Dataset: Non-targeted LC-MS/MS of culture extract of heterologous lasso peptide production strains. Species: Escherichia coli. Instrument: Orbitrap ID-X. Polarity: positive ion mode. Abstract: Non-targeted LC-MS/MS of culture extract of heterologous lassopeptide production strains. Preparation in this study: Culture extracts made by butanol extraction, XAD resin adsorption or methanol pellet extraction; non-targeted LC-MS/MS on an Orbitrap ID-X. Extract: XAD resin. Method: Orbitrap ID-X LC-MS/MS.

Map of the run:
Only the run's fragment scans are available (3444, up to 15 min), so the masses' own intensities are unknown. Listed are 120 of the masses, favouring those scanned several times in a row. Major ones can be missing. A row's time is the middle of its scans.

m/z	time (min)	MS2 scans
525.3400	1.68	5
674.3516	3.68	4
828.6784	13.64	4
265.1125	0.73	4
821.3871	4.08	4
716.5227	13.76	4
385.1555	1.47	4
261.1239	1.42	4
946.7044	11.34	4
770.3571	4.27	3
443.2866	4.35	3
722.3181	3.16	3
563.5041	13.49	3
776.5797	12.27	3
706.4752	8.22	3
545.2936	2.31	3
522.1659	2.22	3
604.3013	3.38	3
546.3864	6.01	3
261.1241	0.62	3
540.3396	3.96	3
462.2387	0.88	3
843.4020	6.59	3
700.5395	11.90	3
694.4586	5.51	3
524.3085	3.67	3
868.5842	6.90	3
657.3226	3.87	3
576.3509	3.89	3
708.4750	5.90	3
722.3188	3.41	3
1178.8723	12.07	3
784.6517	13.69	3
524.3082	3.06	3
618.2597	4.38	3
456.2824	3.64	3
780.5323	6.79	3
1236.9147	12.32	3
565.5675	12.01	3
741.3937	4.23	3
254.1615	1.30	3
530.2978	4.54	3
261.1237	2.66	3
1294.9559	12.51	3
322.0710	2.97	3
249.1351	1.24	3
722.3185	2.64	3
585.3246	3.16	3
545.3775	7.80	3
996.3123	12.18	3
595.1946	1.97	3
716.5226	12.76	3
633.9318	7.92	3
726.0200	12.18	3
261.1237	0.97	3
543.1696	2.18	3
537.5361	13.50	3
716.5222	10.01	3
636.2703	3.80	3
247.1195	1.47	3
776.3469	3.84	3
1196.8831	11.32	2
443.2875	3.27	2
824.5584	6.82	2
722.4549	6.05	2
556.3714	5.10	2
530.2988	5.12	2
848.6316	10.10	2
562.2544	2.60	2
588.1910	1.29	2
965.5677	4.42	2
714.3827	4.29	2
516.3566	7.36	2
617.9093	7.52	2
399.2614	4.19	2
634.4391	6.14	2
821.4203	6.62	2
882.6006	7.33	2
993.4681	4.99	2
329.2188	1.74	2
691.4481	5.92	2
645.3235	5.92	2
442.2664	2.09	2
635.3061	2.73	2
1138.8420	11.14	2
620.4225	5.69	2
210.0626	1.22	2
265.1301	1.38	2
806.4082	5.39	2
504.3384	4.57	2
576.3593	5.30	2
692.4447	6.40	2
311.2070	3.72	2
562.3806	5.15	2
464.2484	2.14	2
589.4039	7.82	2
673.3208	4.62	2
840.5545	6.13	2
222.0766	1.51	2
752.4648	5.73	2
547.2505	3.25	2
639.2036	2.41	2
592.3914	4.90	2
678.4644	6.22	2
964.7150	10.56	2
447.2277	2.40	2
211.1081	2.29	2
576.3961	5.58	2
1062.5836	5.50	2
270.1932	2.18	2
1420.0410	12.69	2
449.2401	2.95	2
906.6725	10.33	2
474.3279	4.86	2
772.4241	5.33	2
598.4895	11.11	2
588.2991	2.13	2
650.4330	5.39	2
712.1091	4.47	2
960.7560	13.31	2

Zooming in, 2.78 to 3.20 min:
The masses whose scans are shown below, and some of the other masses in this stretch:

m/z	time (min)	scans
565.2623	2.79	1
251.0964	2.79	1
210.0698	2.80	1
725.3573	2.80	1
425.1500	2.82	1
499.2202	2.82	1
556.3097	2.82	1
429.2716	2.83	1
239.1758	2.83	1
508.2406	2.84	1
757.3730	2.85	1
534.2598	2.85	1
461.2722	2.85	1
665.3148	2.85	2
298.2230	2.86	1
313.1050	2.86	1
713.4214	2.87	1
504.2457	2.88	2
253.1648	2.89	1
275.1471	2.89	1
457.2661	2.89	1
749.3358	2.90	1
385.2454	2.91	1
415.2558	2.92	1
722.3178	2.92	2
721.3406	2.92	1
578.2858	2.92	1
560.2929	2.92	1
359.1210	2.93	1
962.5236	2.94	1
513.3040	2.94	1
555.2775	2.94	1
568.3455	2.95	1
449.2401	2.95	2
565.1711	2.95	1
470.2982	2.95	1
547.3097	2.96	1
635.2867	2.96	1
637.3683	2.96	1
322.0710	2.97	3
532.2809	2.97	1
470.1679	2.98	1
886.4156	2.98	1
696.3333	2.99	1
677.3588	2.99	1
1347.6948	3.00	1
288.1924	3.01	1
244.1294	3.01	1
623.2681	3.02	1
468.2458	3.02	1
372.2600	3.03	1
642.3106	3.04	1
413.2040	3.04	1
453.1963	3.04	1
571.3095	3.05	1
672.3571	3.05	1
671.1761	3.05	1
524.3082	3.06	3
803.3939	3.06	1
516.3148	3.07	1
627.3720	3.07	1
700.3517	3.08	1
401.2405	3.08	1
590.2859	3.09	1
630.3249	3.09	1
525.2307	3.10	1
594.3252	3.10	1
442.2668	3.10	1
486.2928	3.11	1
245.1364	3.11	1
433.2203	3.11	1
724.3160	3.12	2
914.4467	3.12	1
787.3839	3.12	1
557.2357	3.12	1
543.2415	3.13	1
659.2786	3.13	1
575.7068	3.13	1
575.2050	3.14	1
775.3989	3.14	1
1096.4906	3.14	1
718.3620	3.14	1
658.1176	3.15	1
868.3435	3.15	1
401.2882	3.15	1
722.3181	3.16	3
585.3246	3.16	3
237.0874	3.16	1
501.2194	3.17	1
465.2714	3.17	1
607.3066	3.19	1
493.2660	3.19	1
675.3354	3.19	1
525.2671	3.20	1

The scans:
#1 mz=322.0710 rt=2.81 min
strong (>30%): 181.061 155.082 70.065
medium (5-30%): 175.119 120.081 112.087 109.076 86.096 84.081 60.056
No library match. Ranked ion formulas (unconfirmed): C10H16N3O7S+, score 0.63. Top candidate: [M+H]+ of C10H15N3O7S. Under C10H16N3O7S+: peaks explained: 181.061 C8H9N2O3+, 155.082 C7H11N2O2+, 120.081 C8H10N+, 112.087 C5H10N3+, 109.076 C6H9N2+, 86.096 C5H12N+, 84.081 C5H10N+, 70.065 C4H8N+.

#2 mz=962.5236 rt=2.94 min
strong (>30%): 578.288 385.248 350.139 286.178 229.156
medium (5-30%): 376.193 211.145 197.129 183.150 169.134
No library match. No formula scored well. Small ions: 169.134 C9H17N2O+.

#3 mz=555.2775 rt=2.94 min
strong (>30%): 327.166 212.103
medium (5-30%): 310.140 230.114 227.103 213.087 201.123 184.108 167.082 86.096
Ion C24H39N6O9+, likely [M+H]+ of C24H38N6O9; structure open. Estimated probability 0.98.
Peak assignments:
310.140: C14H20N3O5+
230.114: C9H16N3O4+
227.103: C10H15N2O4+
213.087: C9H13N2O4+
212.103: C9H14N3O3+
201.123: C9H17N2O3+
184.108: C8H14N3O2+
167.082: C8H11N2O2+
86.096: C5H12N+
Chance of each structure for C24H38N6O9 [M+H]+:
CCC(C)C(NC(=O)C(N)CC(=O)O)C(=O)N1CCCC1C(=O)NC(CC(N)=O)C(=O)N1CCCC1C(=O)O (in silico) 7%
CC(C)CC(NC(=O)C(N)CC(=O)O)C(=O)N1CCCC1C(=O)NC(CC(N)=O)C(=O)N1CCCC1C(=O)O (in silico) 3%
other 90%

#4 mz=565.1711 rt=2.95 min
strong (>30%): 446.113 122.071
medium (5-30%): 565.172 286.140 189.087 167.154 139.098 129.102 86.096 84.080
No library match. No formula scored well. Small ions: 167.154 C10H19N2+, 139.098 C6H11N4+, 122.071 C6H8N3+, 86.096 C5H12N+, 84.080 C5H10N+.

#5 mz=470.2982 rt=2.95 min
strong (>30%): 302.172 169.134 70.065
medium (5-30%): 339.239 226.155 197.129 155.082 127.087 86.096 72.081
Tentative composition C22H40N5O6+. Estimated probability 0.72.
Peak assignments:
339.239: C17H31N4O3+
302.172: C13H24N3O5+
226.155: C11H20N3O2+
197.129: C10H17N2O2+
169.134: C9H17N2O+
155.082: C7H11N2O2+
127.087: C6H11N2O+
86.096: C5H12N+
72.081: C4H10N+
70.065: C4H8N+

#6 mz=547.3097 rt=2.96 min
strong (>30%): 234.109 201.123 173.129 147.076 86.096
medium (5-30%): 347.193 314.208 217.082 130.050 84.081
Ion C23H43N6O9+, likely [M+H]+ of C23H42N6O9; structure open. Estimated probability 0.96.
Peak assignments:
347.193: C14H27N4O6+
314.208: C15H28N3O4+
234.109: C8H16N3O5+
217.082: C8H13N2O5+
201.123: C9H17N2O3+
173.129: C8H17N2O2+
147.076: C5H11N2O3+
130.050: C5H8NO3+
86.096: C5H12N+
84.081: C5H10N+

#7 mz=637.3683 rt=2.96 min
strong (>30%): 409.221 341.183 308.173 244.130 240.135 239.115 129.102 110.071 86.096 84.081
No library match. No formula scored well. Small ions: 129.102 C6H13N2O+, 110.071 C5H8N3+, 86.096 C5H12N+, 84.081 C5H10N+.

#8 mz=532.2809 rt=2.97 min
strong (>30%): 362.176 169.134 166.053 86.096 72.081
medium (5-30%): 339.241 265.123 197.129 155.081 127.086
Ion C23H42N5O7S+, likely [M+H]+ of C23H41N5O7S; structure open. Estimated probability 0.99.
Peak assignments:
197.129: C10H17N2O2+
169.134: C9H17N2O+
166.053: C5H12NO3S+
155.081: C7H11N2O2+
127.086: C6H11N2O+
86.096: C5H12N+
72.081: C4H10N+

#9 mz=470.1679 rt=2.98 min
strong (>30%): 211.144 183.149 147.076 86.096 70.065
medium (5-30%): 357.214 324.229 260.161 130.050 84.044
Tentative composition C21H28NO11+. This spectrum alone may not be enough to confirm it. Some main peaks are unassigned, so the spectrum may be mixed.

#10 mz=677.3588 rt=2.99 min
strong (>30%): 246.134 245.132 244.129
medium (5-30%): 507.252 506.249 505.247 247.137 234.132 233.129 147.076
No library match. No formula scored well. Small ions: 147.076 C5H11N2O3+.

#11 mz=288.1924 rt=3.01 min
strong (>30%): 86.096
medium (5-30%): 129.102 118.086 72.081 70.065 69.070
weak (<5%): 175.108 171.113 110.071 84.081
Tentatively Ile-Gly-Val, CCC(C)C(N)C(=O)NCC(=O)NC(C(=O)O)C(C)C or a related isomer (C13H25N3O4, [M+H]+). Estimated probability 0.56.
Peak assignments:
129.102: C6H13N2O+
118.086: C5H12NO2+
86.096: C5H12N+
72.081: C4H10N+
70.065: C4H8N+
69.070: C5H9+

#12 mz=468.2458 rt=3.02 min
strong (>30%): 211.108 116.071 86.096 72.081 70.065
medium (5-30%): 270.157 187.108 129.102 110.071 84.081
Tentative composition C21H34N5O7+. Estimated probability 0.78.
Peak assignments:
211.108: C10H15N2O3+
187.108: C8H15N2O3+
129.102: C6H13N2O+
116.071: C5H10NO2+
110.071: C5H8N3+
86.096: C5H12N+
84.081: C5H10N+
72.081: C4H10N+
70.065: C4H8N+

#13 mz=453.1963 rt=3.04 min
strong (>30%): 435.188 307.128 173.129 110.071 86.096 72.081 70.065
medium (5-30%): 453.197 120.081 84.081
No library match. Ranked ion formulas (unconfirmed): C24H29N4O3S+, score 0.45. Small ions: 120.081 C8H10N+, 110.071 C5H8N3+, 86.096 C5H12N+, 84.081 C5H10N+, 72.081 C4H10N+, 70.065 C4H8N+.

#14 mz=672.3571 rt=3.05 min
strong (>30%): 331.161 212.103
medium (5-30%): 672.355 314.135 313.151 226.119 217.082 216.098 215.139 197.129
Tentative composition C29H50N7O11+. Estimated probability 0.56.
Peak assignments:
672.355: C29H50N7O11+ (precursor)
313.151: C13H21N4O5+
226.119: C10H16N3O3+
215.139: C10H19N2O3+
212.103: C9H14N3O3+
197.129: C10H17N2O2+

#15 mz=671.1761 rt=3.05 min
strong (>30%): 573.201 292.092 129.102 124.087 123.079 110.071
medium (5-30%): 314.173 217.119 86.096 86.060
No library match. No formula scored well. Small ions: 129.102 C6H13N2O+, 124.087 C6H10N3+, 110.071 C5H8N3+, 86.096 C5H12N+, 86.060 C4H8NO+.

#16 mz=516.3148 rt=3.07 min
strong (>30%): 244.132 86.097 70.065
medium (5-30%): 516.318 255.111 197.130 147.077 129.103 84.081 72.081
Tentative composition C22H42N7O7+. This ion alone may not settle the call. Estimated probability 0.62.
Peak assignments:
516.318: C22H42N7O7+ (precursor)
129.103: C6H13N2O+
86.097: C5H12N+
84.081: C5H10N+
72.081: C4H10N+
70.065: C4H8N+

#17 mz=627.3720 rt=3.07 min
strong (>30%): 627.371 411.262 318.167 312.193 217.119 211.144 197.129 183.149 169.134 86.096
Tentatively CCC(C)C(NC(=O)C1CCCN1C(=O)C(N)C(C)C)C(=O)NC(C(=O)N1CCCC1C(=O)NC(C(=O)O)C(C)O)C(C)O or a related isomer (C29H50N6O9, [M+H]+). Estimated probability 0.52.
Peak assignments:
627.371: C29H51N6O9+ (precursor)
318.167: C13H24N3O6+
312.193: C15H26N3O4+
211.144: C11H19N2O2+
197.129: C10H17N2O2+
183.149: C10H19N2O+
169.134: C9H17N2O+
86.096: C5H12N+
Chance of each structure for C29H50N6O9 [M+H]+:
CCC(C)C(NC(=O)C1CCCN1C(=O)C(N)C(C)C)C(=O)NC(C(=O)N1CCCC1C(=O)NC(C(=O)O)C(C)O)C(C)O 38%
CC(C)CC(NC(=O)C1CCCN1C(=O)C(N)C(C)C)C(=O)NC(C(=O)N1CCCC1C(=O)NC(C(=O)O)C(C)O)C(C)O (in silico) 4%
other 58%

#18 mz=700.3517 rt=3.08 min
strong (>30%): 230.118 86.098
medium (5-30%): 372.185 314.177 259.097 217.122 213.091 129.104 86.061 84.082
Tentative composition C30H50N7O12+. This scan alone may not settle the call. Estimated probability 0.70.
Peak assignments:
314.177: C8H24N7O6+
230.118: C14H16NO2+
217.122: C14H17O2+
213.091: C14H13O2+
Chance of each structure for C30H49N7O12 [M+H]+:
CCC(C)C(NC(=O)C(CCC(=O)O)NC(=O)C(N)CCC(=O)O)C(=O)NC(C(=O)N1CCCC1C(=O)NC(CC(N)=O)C(=O)O)C(C)C 24%
CC(NC(=O)CN)C(=O)NC(CCC(=O)O)C(=O)NC(CCC(=O)O)C(=O)N1CCCC1C(=O)NC(C(=O)NC(C(=O)O)C(C)C)C(C)C 3%
other 73%

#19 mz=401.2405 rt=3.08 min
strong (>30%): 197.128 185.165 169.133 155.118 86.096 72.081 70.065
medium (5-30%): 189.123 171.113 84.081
Ion C18H33N4O6+, likely [M+H]+ of C18H32N4O6; structure open. Estimated probability 0.82.
Peak assignments:
197.128: C10H17N2O2+
189.123: C8H17N2O3+
185.165: C10H21N2O+
171.113: C8H15N2O2+
169.133: C9H17N2O+
155.118: C8H15N2O+
86.096: C5H12N+
84.081: C5H10N+
72.081: C4H10N+
70.065: C4H8N+

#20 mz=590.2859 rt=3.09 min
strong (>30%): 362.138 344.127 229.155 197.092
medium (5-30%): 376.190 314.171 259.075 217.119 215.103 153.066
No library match. No formula scored well. Small ions: 153.066 C7H9N2O2+.

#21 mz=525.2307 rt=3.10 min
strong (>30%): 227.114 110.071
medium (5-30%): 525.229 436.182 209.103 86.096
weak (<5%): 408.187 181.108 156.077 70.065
Ion C22H33N6O9+, likely [M+H]+ of C22H32N6O9; structure open. Estimated probability 0.76.
Peak assignments:
525.229: C22H33N6O9+ (precursor)
436.182: C19H26N5O7+ (loss of C3H7NO2)
227.114: C9H15N4O3+
209.103: C9H13N4O2+
110.071: C5H8N3+
86.096: C5H12N+

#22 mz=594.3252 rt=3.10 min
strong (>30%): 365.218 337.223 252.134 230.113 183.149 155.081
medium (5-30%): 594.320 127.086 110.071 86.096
Tentatively CCC(C)C(NC(=O)C1CCCN1C(=O)CNC(=O)C1CCCN1)C(=O)N1CCCC1C(=O)NC(CC(N)=O)C(=O)O or a related isomer (C27H43N7O8, [M+H]+). Estimated probability 0.52.
Peak assignments:
594.320: C27H44N7O8+ (precursor)
252.134: C12H18N3O3+
230.113: C9H16N3O4+
183.149: C10H19N2O+
155.081: C7H11N2O2+
127.086: C6H11N2O+
110.071: C5H8N3+
86.096: C5H12N+
Chance of each structure for C27H43N7O8 [M+H]+:
CCC(C)C(NC(=O)C1CCCN1C(=O)CNC(=O)C1CCCN1)C(=O)N1CCCC1C(=O)NC(CC(N)=O)C(=O)O 39%
CC(C)CC(NC(=O)C1CCCN1C(=O)CNC(=O)C1CCCN1)C(=O)N1CCCC1C(=O)NC(CC(N)=O)C(=O)O (in silico) 4%
other 57%

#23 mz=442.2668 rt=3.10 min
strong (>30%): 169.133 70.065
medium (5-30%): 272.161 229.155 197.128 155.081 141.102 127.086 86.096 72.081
Tentatively CCC(C)C(N)C(=O)N1CCCC1C(=O)NCC(=O)NC(C(=O)NCC(=O)O)C(C)C or a related isomer (C20H35N5O6, [M+H]+). Estimated probability 0.51.
Peak assignments:
272.161: C12H22N3O4+
229.155: C11H21N2O3+
197.128: C10H17N2O2+
169.133: C9H17N2O+
155.081: C7H11N2O2+
141.102: C7H13N2O+
127.086: C6H11N2O+
86.096: C5H12N+
72.081: C4H10N+
70.065: C4H8N+

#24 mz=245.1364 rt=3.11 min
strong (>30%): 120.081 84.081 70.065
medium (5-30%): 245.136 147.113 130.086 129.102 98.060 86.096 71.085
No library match. No formula scored well. Small ions: 120.081 C8H10N+, 86.096 C5H12N+, 84.081 C5H10N+, 71.085 C5H11+, 70.065 C4H8N+.

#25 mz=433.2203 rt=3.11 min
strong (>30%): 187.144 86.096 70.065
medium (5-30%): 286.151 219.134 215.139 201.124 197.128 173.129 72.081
Ion C20H29N6O5+, likely [M+H]+ of C20H28N6O5; structure open. This scan alone may not settle the call. Estimated probability 0.79.
Peak assignments:
286.151: C11H20N5O4+
219.134: C9H19N2O4+
215.139: C10H19N2O3+
201.124: C9H17N2O3+
197.128: C10H17N2O2+
187.144: C9H19N2O2+
173.129: C8H17N2O2+
86.096: C5H12N+
72.081: C4H10N+
70.065: C4H8N+
Chance of each structure:
N=C(N)NCCCC(NC(=O)C1CCC(=O)N1)C(=O)NC(Cc1ccccc1)C(=O)O as [M+H]+ (in silico) 12%
Glu-Arg-Phe, NC(N)=NCCCC(NC(=O)C(N)CCC(=O)O)C(=O)NC(Cc1ccccc1)C(=O)O as [M+H-H2O]+ 3%
other 85%

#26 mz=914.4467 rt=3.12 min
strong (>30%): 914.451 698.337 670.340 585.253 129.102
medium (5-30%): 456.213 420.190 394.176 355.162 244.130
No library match. No formula scored well. Small ions: 129.102 C6H13N2O+.

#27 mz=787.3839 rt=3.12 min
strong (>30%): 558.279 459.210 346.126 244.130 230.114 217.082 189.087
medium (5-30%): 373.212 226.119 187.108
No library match. No formula scored well.

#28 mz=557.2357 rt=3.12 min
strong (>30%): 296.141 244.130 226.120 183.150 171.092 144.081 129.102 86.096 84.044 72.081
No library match. No formula scored well. Small ions: 171.092 C11H11N2+, 144.081 C10H10N+, 129.102 C6H13N2O+, 86.096 C5H12N+, 84.044 C4H6NO+, 72.081 C4H10N+.

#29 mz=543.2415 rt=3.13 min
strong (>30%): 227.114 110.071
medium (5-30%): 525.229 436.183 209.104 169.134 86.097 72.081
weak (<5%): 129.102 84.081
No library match. Ranked ion formulas (unconfirmed): C22H35N6O10+, score 0.27. Losses from the precursor: H2O to 525.229. Small ions: 169.134 C9H17N2O+, 110.071 C5H8N3+, 86.097 C5H12N+, 72.081 C4H10N+.

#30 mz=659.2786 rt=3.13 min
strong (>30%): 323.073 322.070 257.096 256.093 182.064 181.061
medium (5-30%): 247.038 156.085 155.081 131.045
Tentatively NC(=O)CCC(NC(=O)C(CC(=O)O)NC(=O)C(Cc1c[nH]c2ccccc12)NC(=O)C1CCCN1C(=O)C(N)CC(N)=O)C(=O)O or a related isomer (C29H38N8O10, [M+H]+). This scan alone may not settle the call. Estimated probability 0.61.
Peak assignments:
256.093: C10H14N3O5+
181.061: C8H9N2O3+
155.081: C7H11N2O2+
131.045: C4H7N2O3+

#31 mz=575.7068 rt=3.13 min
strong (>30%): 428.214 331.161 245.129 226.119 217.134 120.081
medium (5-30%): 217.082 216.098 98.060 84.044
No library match. No formula scored well. Small ions: 120.081 C8H10N+, 98.060 C5H8NO+, 84.044 C4H6NO+.

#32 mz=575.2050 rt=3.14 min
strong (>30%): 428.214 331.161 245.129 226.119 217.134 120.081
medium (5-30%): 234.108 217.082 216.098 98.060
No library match. Ranked ion formulas (unconfirmed): C19H35N4O16+, score 0.23. Small ions: 120.081 C8H10N+.

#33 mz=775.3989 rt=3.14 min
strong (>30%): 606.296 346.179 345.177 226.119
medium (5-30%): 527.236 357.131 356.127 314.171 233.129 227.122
Ion C36H55N8O11+, likely [M+H]+ of C36H54N8O11; structure open. This scan alone may not settle the call. Estimated probability 0.84.
Peak assignments:
233.129: C13H17N2O2+
226.119: C10H16N3O3+

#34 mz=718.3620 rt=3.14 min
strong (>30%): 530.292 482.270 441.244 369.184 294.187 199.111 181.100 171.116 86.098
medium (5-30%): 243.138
Ion C30H52N7O13+, likely [M+H]+ of C30H51N7O13; structure open. This scan alone may not settle the call. Estimated probability 0.75.
Peak assignments:
294.187: C9H24N7O4+
243.138: C16H19O2+
199.111: C14H15O+
181.100: C14H13+

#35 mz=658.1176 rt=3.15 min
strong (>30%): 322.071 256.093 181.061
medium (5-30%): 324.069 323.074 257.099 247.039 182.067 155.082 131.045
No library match. No formula scored well. Small ions: 155.082 C7H11N2O2+.

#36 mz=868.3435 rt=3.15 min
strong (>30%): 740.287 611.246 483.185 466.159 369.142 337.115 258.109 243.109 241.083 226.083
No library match. No formula scored well.

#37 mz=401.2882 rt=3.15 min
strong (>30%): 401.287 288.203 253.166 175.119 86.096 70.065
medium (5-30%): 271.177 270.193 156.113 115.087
Tentatively Ile-Arg-Leu, CCC(C)C(N)C(=O)NC(CCCN=C(N)N)C(=O)NC(CC(C)C)C(=O)O or a related isomer (C18H36N6O4, [M+H]+). Estimated probability 0.52.
Peak assignments:
401.287: C18H37N6O4+ (precursor)
288.203: C12H26N5O3+
271.177: C12H23N4O3+
270.193: C12H24N5O2+
253.166: C12H21N4O2+
175.119: C6H15N4O2+
156.113: C7H14N3O+
115.087: C5H11N2O+
86.096: C5H12N+
70.065: C4H8N+

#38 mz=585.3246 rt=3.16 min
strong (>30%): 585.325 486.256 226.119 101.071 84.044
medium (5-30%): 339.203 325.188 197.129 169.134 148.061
Tentatively CC(C)CC(NC(=O)C(CCC(N)=O)NC(=O)C1CCCN1C(=O)C(N)C(C)C)C(=O)NC(CCC(=O)O)C(=O)O or a related isomer (C26H44N6O9, [M+H]+). Estimated probability 0.52.
Peak assignments:
585.325: C26H45N6O9+ (precursor)
486.256: C21H36N5O8+ (loss of C5H9NO)
339.203: C16H27N4O4+
325.188: C15H25N4O4+
226.119: C10H16N3O3+
197.129: C10H17N2O2+
169.134: C9H17N2O+
148.061: C5H10NO4+
101.071: C4H9N2O+
84.044: C4H6NO+
Chance of each structure for C26H44N6O9 [M+H]+:
CC(C)CC(NC(=O)C(CCC(N)=O)NC(=O)C1CCCN1C(=O)C(N)C(C)C)C(=O)NC(CCC(=O)O)C(=O)O 22%
CCC(C)C(NC(=O)C(CCC(N)=O)NC(=O)C1CCCN1C(=O)C(N)C(C)C)C(=O)NC(CCC(=O)O)C(=O)O (in silico) 4%
other 74%

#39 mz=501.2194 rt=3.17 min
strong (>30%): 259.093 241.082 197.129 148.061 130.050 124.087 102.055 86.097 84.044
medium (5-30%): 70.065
Ion C21H33N4O10+, likely [M+H]+ of C21H32N4O10; structure open. Estimated probability 0.86.
Peak assignments:
259.093: C10H15N2O6+
241.082: C10H13N2O5+
197.129: C10H17N2O2+
148.061: C5H10NO4+
130.050: C5H8NO3+
124.087: C6H10N3+
102.055: C4H8NO2+
86.097: C5H12N+
84.044: C4H6NO+
70.065: C4H8N+
Chance of each structure for C21H32N4O10 [M+H]+:
CC(C)CC(NC(=O)C1CCC(=O)N1)C(=O)NC(CCC(=O)O)C(=O)NC(CCC(=O)O)C(=O)O (in silico) 13%
CCC(C)C(NC(=O)C1CCC(=O)N1)C(=O)NC(CCC(=O)O)C(=O)NC(CCC(=O)O)C(=O)O (in silico) 5%
other 82%

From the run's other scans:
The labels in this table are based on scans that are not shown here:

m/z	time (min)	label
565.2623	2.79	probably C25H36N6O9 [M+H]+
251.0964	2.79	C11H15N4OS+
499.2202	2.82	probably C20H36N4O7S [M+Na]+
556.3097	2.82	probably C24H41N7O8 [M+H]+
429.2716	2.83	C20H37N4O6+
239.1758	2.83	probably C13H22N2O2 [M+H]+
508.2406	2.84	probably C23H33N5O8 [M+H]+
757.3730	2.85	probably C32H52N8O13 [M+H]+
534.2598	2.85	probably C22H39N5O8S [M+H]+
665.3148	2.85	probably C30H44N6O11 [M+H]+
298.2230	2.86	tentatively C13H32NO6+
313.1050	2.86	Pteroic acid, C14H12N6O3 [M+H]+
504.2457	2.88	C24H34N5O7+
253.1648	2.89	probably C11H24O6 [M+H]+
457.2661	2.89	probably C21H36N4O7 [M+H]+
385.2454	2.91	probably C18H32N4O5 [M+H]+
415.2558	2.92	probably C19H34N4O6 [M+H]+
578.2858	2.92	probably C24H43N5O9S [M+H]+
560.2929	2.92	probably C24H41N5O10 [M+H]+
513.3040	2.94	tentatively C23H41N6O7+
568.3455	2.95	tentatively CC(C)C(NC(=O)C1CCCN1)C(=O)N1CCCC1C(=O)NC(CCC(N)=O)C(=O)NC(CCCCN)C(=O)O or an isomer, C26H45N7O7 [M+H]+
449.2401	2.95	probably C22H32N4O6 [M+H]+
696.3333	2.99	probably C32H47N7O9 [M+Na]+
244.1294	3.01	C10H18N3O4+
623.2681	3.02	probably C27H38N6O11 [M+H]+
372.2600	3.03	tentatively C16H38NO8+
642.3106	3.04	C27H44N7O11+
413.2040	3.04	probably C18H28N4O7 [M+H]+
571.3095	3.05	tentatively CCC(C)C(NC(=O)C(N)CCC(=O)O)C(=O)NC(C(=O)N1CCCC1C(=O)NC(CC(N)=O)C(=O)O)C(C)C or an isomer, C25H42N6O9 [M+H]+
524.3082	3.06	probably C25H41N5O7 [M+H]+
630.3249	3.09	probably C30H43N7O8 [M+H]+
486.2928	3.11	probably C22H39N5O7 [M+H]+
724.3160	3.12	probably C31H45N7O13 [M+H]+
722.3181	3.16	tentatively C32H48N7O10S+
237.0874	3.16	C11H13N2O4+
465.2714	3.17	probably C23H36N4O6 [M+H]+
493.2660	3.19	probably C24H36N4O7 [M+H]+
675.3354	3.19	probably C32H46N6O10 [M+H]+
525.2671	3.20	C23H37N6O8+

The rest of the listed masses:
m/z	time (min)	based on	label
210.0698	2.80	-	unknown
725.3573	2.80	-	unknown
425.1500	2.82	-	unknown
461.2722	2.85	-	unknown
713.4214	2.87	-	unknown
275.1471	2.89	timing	probably [M+Na]+ of the molecule that gives 253.1648 (C11H24O6)
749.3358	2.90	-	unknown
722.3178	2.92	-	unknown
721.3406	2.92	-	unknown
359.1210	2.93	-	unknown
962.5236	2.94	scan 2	unknown
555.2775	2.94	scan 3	probably C24H38N6O9 [M+H]+
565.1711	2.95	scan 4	unknown
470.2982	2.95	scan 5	tentatively C22H40N5O6+
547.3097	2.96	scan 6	probably C23H42N6O9 [M+H]+
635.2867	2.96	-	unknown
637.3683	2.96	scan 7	unknown
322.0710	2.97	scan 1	unknown
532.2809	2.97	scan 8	probably C23H41N5O7S [M+H]+
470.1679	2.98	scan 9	tentatively C21H28NO11+ (the spectrum may be mixed)
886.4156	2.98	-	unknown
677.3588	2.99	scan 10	unknown
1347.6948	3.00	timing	probably [2M+H]+ of the molecule that gives 696.3333 (C32H47N7O9)
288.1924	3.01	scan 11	tentatively Ile-Gly-Val or an isomer, C13H25N3O4 [M+H]+
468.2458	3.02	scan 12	tentatively C21H34N5O7+
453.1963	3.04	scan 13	unknown
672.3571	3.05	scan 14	tentatively C29H50N7O11+
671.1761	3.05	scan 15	unknown
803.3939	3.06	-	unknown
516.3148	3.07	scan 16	tentatively C22H42N7O7+
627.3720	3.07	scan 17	tentatively CCC(C)C(NC(=O)C1CCCN1C(=O)C(N)C(C)C)C(=O)NC(C(=O)N1CCCC1C(=O)NC(C(=O)O)C(C)O)C(C)O or an isomer, C29H50N6O9 [M+H]+
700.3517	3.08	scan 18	tentatively C30H50N7O12+
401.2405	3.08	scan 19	probably C18H32N4O6 [M+H]+
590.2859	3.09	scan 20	unknown
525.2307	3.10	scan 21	probably C22H32N6O9 [M+H]+
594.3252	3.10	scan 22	tentatively CCC(C)C(NC(=O)C1CCCN1C(=O)CNC(=O)C1CCCN1)C(=O)N1CCCC1C(=O)NC(CC(N)=O)C(=O)O or an isomer, C27H43N7O8 [M+H]+
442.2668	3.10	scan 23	tentatively CCC(C)C(N)C(=O)N1CCCC1C(=O)NCC(=O)NC(C(=O)NCC(=O)O)C(C)C or an isomer, C20H35N5O6 [M+H]+
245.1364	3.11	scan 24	unknown
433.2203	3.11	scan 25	probably C20H28N6O5 [M+H]+
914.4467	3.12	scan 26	unknown
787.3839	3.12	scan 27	unknown
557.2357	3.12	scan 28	unknown
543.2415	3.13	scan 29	unknown
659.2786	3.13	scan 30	tentatively NC(=O)CCC(NC(=O)C(CC(=O)O)NC(=O)C(Cc1c[nH]c2ccccc12)NC(=O)C1CCCN1C(=O)C(N)CC(N)=O)C(=O)O or an isomer, C29H38N8O10 [M+H]+
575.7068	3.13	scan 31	unknown
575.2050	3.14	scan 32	unknown
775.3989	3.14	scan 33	probably C36H54N8O11 [M+H]+
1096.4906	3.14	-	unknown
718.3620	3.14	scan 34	probably C30H51N7O13 [M+H]+
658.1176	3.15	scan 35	unknown
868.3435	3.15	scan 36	unknown
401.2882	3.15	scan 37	tentatively Ile-Arg-Leu or an isomer, C18H36N6O4 [M+H]+
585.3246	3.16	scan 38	tentatively CC(C)CC(NC(=O)C(CCC(N)=O)NC(=O)C1CCCN1C(=O)C(N)C(C)C)C(=O)NC(CCC(=O)O)C(=O)O or an isomer, C26H44N6O9 [M+H]+
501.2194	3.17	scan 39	probably C21H32N4O10 [M+H]+
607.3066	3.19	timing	probably [M+Na]+ of the molecule that gives 585.3246 (C26H44N6O9)

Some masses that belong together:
- At 2.89 min, 2 masses probably come from one molecule, C11H24O6: 253.1648 [M+H]+ and 275.1471 [M+Na]+.
- At 2.99 min, 2 masses probably come from one molecule, C32H47N7O9: 696.3333 [M+Na]+ and 1347.6948 [2M+H]+.
- At 3.16 min, 2 masses probably come from one molecule, tentatively CC(C)CC(NC(=O)C(CCC(N)=O)NC(=O)C1CCCN1C(=O)C(N)C(C)C)C(=O)NC(CCC(=O)O)C(=O)O or an isomer (C26H44N6O9): 585.3246 [M+H]+ and 607.3066 [M+Na]+.